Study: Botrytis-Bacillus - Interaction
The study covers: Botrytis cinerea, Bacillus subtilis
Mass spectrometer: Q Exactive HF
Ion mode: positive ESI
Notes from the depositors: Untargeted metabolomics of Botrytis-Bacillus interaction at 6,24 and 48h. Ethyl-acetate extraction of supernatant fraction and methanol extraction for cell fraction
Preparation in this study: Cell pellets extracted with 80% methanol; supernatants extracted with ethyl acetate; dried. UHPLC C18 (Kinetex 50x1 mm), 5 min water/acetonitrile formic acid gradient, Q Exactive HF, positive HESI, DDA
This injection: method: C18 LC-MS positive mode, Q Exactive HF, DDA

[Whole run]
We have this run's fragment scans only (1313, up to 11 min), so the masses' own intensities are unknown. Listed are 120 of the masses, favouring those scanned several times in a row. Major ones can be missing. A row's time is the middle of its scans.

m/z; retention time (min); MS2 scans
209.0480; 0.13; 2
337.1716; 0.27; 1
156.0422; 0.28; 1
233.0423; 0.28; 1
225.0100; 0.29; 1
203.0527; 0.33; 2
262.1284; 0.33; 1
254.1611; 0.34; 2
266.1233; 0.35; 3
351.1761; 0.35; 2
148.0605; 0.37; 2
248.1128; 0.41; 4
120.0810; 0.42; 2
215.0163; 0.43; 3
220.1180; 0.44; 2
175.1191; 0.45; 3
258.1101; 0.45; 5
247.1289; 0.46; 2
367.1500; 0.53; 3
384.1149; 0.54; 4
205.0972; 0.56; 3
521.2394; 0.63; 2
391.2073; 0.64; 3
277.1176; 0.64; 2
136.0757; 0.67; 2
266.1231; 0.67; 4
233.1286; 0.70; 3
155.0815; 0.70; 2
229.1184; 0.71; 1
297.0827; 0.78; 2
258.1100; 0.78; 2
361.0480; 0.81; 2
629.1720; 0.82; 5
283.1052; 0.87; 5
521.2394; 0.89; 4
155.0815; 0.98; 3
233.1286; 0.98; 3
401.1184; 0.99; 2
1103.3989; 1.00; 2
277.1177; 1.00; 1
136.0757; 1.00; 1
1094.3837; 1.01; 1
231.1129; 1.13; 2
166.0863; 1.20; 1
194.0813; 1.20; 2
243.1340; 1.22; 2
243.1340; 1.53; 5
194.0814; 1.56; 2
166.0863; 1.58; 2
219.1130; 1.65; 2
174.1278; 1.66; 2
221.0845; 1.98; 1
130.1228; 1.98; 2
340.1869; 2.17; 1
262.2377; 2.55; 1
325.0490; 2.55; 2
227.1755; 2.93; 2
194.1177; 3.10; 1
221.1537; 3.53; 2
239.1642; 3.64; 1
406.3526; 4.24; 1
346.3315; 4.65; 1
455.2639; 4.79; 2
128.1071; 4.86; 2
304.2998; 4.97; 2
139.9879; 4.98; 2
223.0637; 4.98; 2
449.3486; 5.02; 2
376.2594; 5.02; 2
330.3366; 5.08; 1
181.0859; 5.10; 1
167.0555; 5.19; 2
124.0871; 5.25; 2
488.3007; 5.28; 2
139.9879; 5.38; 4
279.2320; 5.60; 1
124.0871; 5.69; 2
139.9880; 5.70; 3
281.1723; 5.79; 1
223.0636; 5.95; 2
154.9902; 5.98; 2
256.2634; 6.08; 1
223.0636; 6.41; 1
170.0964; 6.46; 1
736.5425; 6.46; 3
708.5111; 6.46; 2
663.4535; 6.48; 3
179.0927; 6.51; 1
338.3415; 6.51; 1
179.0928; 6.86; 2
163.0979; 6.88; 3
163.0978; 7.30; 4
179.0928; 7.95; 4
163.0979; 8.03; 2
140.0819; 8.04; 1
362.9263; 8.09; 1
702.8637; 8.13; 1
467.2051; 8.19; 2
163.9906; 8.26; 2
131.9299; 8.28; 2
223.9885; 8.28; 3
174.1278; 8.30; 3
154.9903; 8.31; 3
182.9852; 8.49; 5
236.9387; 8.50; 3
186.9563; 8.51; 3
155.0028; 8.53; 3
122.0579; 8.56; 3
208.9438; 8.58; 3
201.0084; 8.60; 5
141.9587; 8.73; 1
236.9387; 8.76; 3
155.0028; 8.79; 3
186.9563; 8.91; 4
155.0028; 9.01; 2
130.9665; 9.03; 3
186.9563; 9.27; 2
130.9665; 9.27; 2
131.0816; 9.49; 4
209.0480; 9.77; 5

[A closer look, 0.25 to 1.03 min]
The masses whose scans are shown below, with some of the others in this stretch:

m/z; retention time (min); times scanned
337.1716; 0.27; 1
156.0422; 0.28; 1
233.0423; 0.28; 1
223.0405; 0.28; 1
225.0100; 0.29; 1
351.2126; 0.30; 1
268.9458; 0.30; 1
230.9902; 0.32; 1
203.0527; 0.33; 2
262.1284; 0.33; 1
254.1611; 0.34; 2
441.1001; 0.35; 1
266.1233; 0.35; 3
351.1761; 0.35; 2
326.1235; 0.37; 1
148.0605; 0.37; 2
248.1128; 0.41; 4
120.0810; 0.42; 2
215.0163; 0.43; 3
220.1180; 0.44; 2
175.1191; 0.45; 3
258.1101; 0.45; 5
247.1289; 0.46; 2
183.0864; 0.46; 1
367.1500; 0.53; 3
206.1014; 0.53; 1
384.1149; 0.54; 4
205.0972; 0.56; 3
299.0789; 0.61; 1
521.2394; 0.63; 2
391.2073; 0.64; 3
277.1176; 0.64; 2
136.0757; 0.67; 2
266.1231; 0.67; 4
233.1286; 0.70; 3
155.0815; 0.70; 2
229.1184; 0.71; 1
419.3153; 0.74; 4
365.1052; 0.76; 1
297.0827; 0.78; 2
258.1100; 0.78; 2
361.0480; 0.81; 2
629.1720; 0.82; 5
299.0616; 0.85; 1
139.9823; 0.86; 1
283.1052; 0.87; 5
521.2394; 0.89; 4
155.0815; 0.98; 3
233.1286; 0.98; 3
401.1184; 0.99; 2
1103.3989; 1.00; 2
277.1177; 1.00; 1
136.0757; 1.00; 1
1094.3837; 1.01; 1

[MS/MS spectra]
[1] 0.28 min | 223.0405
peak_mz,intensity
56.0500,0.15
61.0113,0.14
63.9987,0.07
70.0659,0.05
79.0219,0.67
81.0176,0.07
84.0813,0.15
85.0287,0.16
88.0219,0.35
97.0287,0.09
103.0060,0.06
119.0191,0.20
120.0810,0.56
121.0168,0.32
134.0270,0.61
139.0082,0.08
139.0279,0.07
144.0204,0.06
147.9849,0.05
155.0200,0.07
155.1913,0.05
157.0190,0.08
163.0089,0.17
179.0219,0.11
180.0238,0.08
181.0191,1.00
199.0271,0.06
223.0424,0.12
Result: Low-mass fragments fit 97.0287 C5H5O2+, 85.0287 C4H5O2+, 84.0813 C5H10N+, 56.0500 C3H6N+. No confident formula. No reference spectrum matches.

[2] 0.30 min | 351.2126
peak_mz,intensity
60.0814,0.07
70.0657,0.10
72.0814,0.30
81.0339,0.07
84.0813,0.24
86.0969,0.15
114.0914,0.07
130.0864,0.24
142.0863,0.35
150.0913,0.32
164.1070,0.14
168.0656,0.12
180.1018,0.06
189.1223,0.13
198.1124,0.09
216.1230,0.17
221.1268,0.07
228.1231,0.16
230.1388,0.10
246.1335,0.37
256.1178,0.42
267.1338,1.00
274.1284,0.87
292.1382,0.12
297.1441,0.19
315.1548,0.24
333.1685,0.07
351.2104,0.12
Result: Low-mass fragments fit 150.0913 C9H12NO+, 142.0863 C7H12NO2+, 130.0864 C6H12NO2+, 114.0914 C6H12NO+, 86.0969 C5H12N+, 84.0813 C5H10N+, 81.0339 C5H5O+, 72.0814 C4H10N+, 70.0657 C4H8N+. Tentative formulas, best first: C15H31N2O7+ 0.28. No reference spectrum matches.

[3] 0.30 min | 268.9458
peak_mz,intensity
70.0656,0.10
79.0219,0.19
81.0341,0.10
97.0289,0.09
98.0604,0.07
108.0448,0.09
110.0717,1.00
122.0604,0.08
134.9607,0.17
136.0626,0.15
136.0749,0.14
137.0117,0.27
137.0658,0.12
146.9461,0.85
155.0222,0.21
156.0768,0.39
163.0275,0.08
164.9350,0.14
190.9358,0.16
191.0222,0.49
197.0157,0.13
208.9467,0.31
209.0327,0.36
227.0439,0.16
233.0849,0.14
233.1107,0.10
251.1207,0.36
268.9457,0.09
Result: No confident formula. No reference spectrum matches.

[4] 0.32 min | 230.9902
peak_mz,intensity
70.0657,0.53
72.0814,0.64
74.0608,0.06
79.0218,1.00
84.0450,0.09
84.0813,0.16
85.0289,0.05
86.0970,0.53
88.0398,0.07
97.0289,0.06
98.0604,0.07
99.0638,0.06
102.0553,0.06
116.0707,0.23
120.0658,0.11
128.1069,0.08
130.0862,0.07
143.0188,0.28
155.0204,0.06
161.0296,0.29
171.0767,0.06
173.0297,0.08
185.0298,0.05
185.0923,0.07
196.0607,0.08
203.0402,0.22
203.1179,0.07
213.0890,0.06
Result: No confident formula. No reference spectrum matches.

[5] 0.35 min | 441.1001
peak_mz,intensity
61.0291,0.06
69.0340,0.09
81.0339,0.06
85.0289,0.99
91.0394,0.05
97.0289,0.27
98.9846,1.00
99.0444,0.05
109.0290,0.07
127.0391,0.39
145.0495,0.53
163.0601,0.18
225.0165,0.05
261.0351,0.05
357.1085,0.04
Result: Likely formula C12H25O15P ([M+H]+, ion C12H26O15P+).
Annotated peaks:
  m/z 225.0165 C6H10O7P+
  m/z 163.0601 C6H11O5+
  m/z 145.0495 C6H9O4+
  m/z 127.0391 C6H7O3+
  m/z 109.0290 C6H5O2+
  m/z 99.0444 C5H7O2+
  m/z 98.9846 H4O4P+
  m/z 97.0289 C5H5O2+
  m/z 91.0394 C3H7O3+
  m/z 85.0289 C4H5O2+
  m/z 81.0339 C5H5O+
  m/z 69.0340 C4H5O+
  m/z 61.0291 C2H5O2+

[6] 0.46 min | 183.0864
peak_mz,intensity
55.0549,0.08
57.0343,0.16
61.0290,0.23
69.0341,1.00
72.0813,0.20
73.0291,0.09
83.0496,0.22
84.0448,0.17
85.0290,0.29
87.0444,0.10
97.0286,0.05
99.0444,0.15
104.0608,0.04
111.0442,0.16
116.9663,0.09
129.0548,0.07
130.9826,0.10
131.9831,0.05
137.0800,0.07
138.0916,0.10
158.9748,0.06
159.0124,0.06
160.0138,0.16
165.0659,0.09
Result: Tentatively Mannitol, OCC(O)C(O)C(O)C(O)CO or a related isomer (C6H14O6, [M+H]+).
Annotated peaks:
  m/z 129.0548 C6H9O3+
  m/z 111.0442 C6H7O2+
  m/z 99.0444 C5H7O2+
  m/z 97.0286 C5H5O2+
  m/z 87.0444 C4H7O2+
  m/z 85.0290 C4H5O2+
  m/z 83.0496 C5H7O+
  m/z 73.0291 C3H5O2+
  m/z 69.0341 C4H5O+
  m/z 61.0290 C2H5O2+
  m/z 57.0343 C3H5O+
  m/z 55.0549 C4H7+

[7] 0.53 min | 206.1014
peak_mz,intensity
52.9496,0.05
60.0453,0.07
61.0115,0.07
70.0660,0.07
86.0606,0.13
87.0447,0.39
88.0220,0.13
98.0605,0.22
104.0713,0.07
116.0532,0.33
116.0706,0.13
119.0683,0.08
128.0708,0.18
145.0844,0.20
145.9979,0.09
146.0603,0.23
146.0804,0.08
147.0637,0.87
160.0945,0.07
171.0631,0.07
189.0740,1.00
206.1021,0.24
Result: Precursor loses NH3 to 189.0740. Low-mass fragments fit 128.0708 C6H10NO2+, 116.0706 C5H10NO2+, 98.0605 C5H8NO+, 86.0606 C4H8NO+. No confident formula. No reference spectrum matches.

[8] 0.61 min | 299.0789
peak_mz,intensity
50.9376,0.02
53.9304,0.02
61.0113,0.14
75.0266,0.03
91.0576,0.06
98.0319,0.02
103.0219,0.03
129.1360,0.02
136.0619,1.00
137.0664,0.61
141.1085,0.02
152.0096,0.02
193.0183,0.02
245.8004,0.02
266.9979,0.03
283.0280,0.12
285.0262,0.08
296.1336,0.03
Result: Best ion formula, uncertain: C14H16KN2O3+. This ion alone may not settle the call.

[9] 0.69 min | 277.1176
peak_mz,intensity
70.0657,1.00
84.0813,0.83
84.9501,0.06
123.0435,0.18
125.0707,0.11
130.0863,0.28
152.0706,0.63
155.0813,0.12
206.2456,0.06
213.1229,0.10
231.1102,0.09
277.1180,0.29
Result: Likely formula C14H16N2O4 ([M+H]+, ion C14H17N2O4+). This scan alone may not settle the call.
Structure candidates for C14H16N2O4 [M+H]+, most likely first:
  44% JS-3, O=C1NC(Cc2ccc(O)c(O)c2)C(=O)N2CCCC12
  56% something else
Annotated peaks:
  m/z 277.1180 C14H17N2O4+ (precursor)
  m/z 155.0813 C7H11N2O2+
  m/z 152.0706 C8H10NO2+
  m/z 130.0863 C6H12NO2+
  m/z 125.0707 C6H9N2O+
  m/z 123.0435 C7H7O2+
  m/z 84.0813 C5H10N+
  m/z 70.0657 C4H8N+

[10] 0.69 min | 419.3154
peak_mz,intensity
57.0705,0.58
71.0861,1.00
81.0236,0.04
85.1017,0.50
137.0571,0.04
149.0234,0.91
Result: Likely formula C26H42O4 ([M+H]+, ion C26H43O4+). Class: Benzene and substituted derivatives.
Annotated peaks:
  m/z 149.0234 C8H5O3+
  m/z 85.1017 C6H13+
  m/z 71.0861 C5H11+
  m/z 57.0705 C4H9+

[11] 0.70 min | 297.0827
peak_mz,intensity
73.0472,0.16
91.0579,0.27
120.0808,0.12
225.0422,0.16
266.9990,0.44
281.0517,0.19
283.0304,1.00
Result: Probably not a sample metabolite as such: iron adduct ion, FeC10H25O4S+.

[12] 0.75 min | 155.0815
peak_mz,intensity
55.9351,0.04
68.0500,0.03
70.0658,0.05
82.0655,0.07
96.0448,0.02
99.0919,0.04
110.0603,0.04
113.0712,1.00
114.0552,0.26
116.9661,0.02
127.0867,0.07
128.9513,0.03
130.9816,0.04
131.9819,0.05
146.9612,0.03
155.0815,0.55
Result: Likely formula C7H10N2O2 ([M+H]+, ion C7H11N2O2+).
Annotated peaks:
  m/z 155.0815 C7H11N2O2+ (precursor)
  m/z 127.0867 C6H11N2O+
  m/z 114.0552 C5H8NO2+
  m/z 113.0712 C5H9N2O+
  m/z 82.0655 C5H8N+
  m/z 70.0658 C4H8N+

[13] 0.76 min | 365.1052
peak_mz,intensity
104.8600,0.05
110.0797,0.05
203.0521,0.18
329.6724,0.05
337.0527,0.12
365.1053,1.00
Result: Best ion formula, uncertain: C12H22NaO11+.

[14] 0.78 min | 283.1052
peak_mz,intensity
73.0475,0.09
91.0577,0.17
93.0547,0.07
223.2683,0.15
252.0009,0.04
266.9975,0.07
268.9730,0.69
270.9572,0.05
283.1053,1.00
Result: The ion is C14H16N2NaO3+. This ion alone may not settle the call. Some main peaks are unassigned, so the spectrum may be mixed.

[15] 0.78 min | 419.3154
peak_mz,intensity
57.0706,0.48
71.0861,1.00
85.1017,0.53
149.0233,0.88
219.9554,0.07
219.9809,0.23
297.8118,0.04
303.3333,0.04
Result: Likely formula C26H42O4 ([M+H]+, ion C26H43O4+). Class: Benzene and substituted derivatives.
Annotated peaks:
  m/z 149.0233 C8H5O3+
  m/z 85.1017 C6H13+
  m/z 71.0861 C5H11+
  m/z 57.0706 C4H9+

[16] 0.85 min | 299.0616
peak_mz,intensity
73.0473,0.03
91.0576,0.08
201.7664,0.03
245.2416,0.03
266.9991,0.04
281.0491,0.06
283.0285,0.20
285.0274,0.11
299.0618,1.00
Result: Reads as metal adduct ion.

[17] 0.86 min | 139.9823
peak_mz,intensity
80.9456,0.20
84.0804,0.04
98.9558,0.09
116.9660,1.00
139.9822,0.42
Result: Reads as inorganic or metal-containing ion.

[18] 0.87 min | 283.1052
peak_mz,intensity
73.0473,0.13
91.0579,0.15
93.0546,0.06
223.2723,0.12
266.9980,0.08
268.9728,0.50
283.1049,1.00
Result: The ion is C14H16N2NaO3+. This ion alone may not settle the call.

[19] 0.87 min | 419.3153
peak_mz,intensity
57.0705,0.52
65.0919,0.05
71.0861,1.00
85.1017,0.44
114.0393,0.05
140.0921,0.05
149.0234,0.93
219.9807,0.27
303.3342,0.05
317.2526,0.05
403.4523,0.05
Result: Likely formula C26H42O4 ([M+H]+, ion C26H43O4+). Class: Benzene and substituted derivatives.
Annotated peaks:
  m/z 149.0234 C8H5O3+
  m/z 85.1017 C6H13+
  m/z 71.0861 C5H11+
  m/z 57.0705 C4H9+

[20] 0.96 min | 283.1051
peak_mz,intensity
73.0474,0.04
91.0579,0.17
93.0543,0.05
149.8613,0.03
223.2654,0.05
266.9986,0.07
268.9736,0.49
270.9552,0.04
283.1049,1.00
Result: The ion is C14H16N2NaO3+. This ion alone may not settle the call.

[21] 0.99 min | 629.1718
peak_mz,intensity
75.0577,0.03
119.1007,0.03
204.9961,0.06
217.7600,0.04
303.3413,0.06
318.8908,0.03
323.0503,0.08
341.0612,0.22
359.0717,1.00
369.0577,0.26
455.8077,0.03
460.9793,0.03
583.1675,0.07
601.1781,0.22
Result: Precursor loses CO to 601.1781. Tentative formulas, best first: C24H35N2NaO14P+ 0.11. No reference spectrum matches.

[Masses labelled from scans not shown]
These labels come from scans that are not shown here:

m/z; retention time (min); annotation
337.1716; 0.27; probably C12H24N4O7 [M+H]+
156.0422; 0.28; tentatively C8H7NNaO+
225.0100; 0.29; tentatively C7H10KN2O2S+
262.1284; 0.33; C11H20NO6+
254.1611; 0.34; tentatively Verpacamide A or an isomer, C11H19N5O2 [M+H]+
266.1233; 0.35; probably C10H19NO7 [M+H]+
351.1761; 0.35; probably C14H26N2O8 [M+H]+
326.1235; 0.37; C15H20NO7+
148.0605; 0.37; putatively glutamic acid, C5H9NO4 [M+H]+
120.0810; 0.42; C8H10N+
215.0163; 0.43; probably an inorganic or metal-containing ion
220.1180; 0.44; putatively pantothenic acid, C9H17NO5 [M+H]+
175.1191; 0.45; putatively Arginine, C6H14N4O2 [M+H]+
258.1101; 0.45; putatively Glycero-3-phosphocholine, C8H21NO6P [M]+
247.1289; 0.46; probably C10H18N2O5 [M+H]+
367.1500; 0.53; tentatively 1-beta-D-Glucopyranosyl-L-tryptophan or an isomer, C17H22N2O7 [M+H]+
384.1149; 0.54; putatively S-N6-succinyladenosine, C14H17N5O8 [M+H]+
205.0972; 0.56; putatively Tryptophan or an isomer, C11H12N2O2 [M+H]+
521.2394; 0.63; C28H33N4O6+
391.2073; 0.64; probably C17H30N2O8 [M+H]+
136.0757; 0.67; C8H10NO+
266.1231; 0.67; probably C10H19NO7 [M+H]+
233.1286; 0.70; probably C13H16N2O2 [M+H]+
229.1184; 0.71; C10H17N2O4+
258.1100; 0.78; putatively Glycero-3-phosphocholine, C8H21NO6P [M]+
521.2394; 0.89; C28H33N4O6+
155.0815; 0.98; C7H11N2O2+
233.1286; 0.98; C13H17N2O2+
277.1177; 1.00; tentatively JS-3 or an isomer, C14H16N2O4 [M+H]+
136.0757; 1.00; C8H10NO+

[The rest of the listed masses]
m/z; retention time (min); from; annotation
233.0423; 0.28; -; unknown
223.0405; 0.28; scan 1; unknown
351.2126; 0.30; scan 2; unknown
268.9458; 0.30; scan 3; unknown
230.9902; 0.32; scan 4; unknown
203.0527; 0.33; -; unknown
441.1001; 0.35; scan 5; probably C12H25O15P [M+H]+
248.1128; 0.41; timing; probably [M+H-H2O]+ of the molecule that gives 266.1233 (C10H19NO7)
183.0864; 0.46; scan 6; tentatively Mannitol or an isomer, C6H14O6 [M+H]+
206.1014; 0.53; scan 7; unknown
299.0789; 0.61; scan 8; tentatively C14H16KN2O3+
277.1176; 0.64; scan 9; probably C14H16N2O4 [M+H]+
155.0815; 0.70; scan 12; probably C7H10N2O2 [M+H]+
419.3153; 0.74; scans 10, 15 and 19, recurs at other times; probably C26H42O4 [M+H]+ (perhaps background, or a peak's tail)
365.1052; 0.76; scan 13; tentatively C12H22NaO11+
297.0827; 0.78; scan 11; probably an iron adduct ion
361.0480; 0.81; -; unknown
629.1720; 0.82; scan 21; unknown
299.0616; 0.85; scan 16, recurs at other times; probably a metal adduct ion (perhaps background, or a peak's tail)
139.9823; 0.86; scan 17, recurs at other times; probably an inorganic or metal-containing ion (perhaps background, or a peak's tail)
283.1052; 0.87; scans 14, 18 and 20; probably C14H16N2NaO3+ (the spectrum may be mixed)
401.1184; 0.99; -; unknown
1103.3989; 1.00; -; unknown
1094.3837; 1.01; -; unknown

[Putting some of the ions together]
- At 0.35 min, 2 masses probably come from one molecule, C10H19NO7: 266.1233 [M+H]+ and 248.1128 [M+H-H2O]+.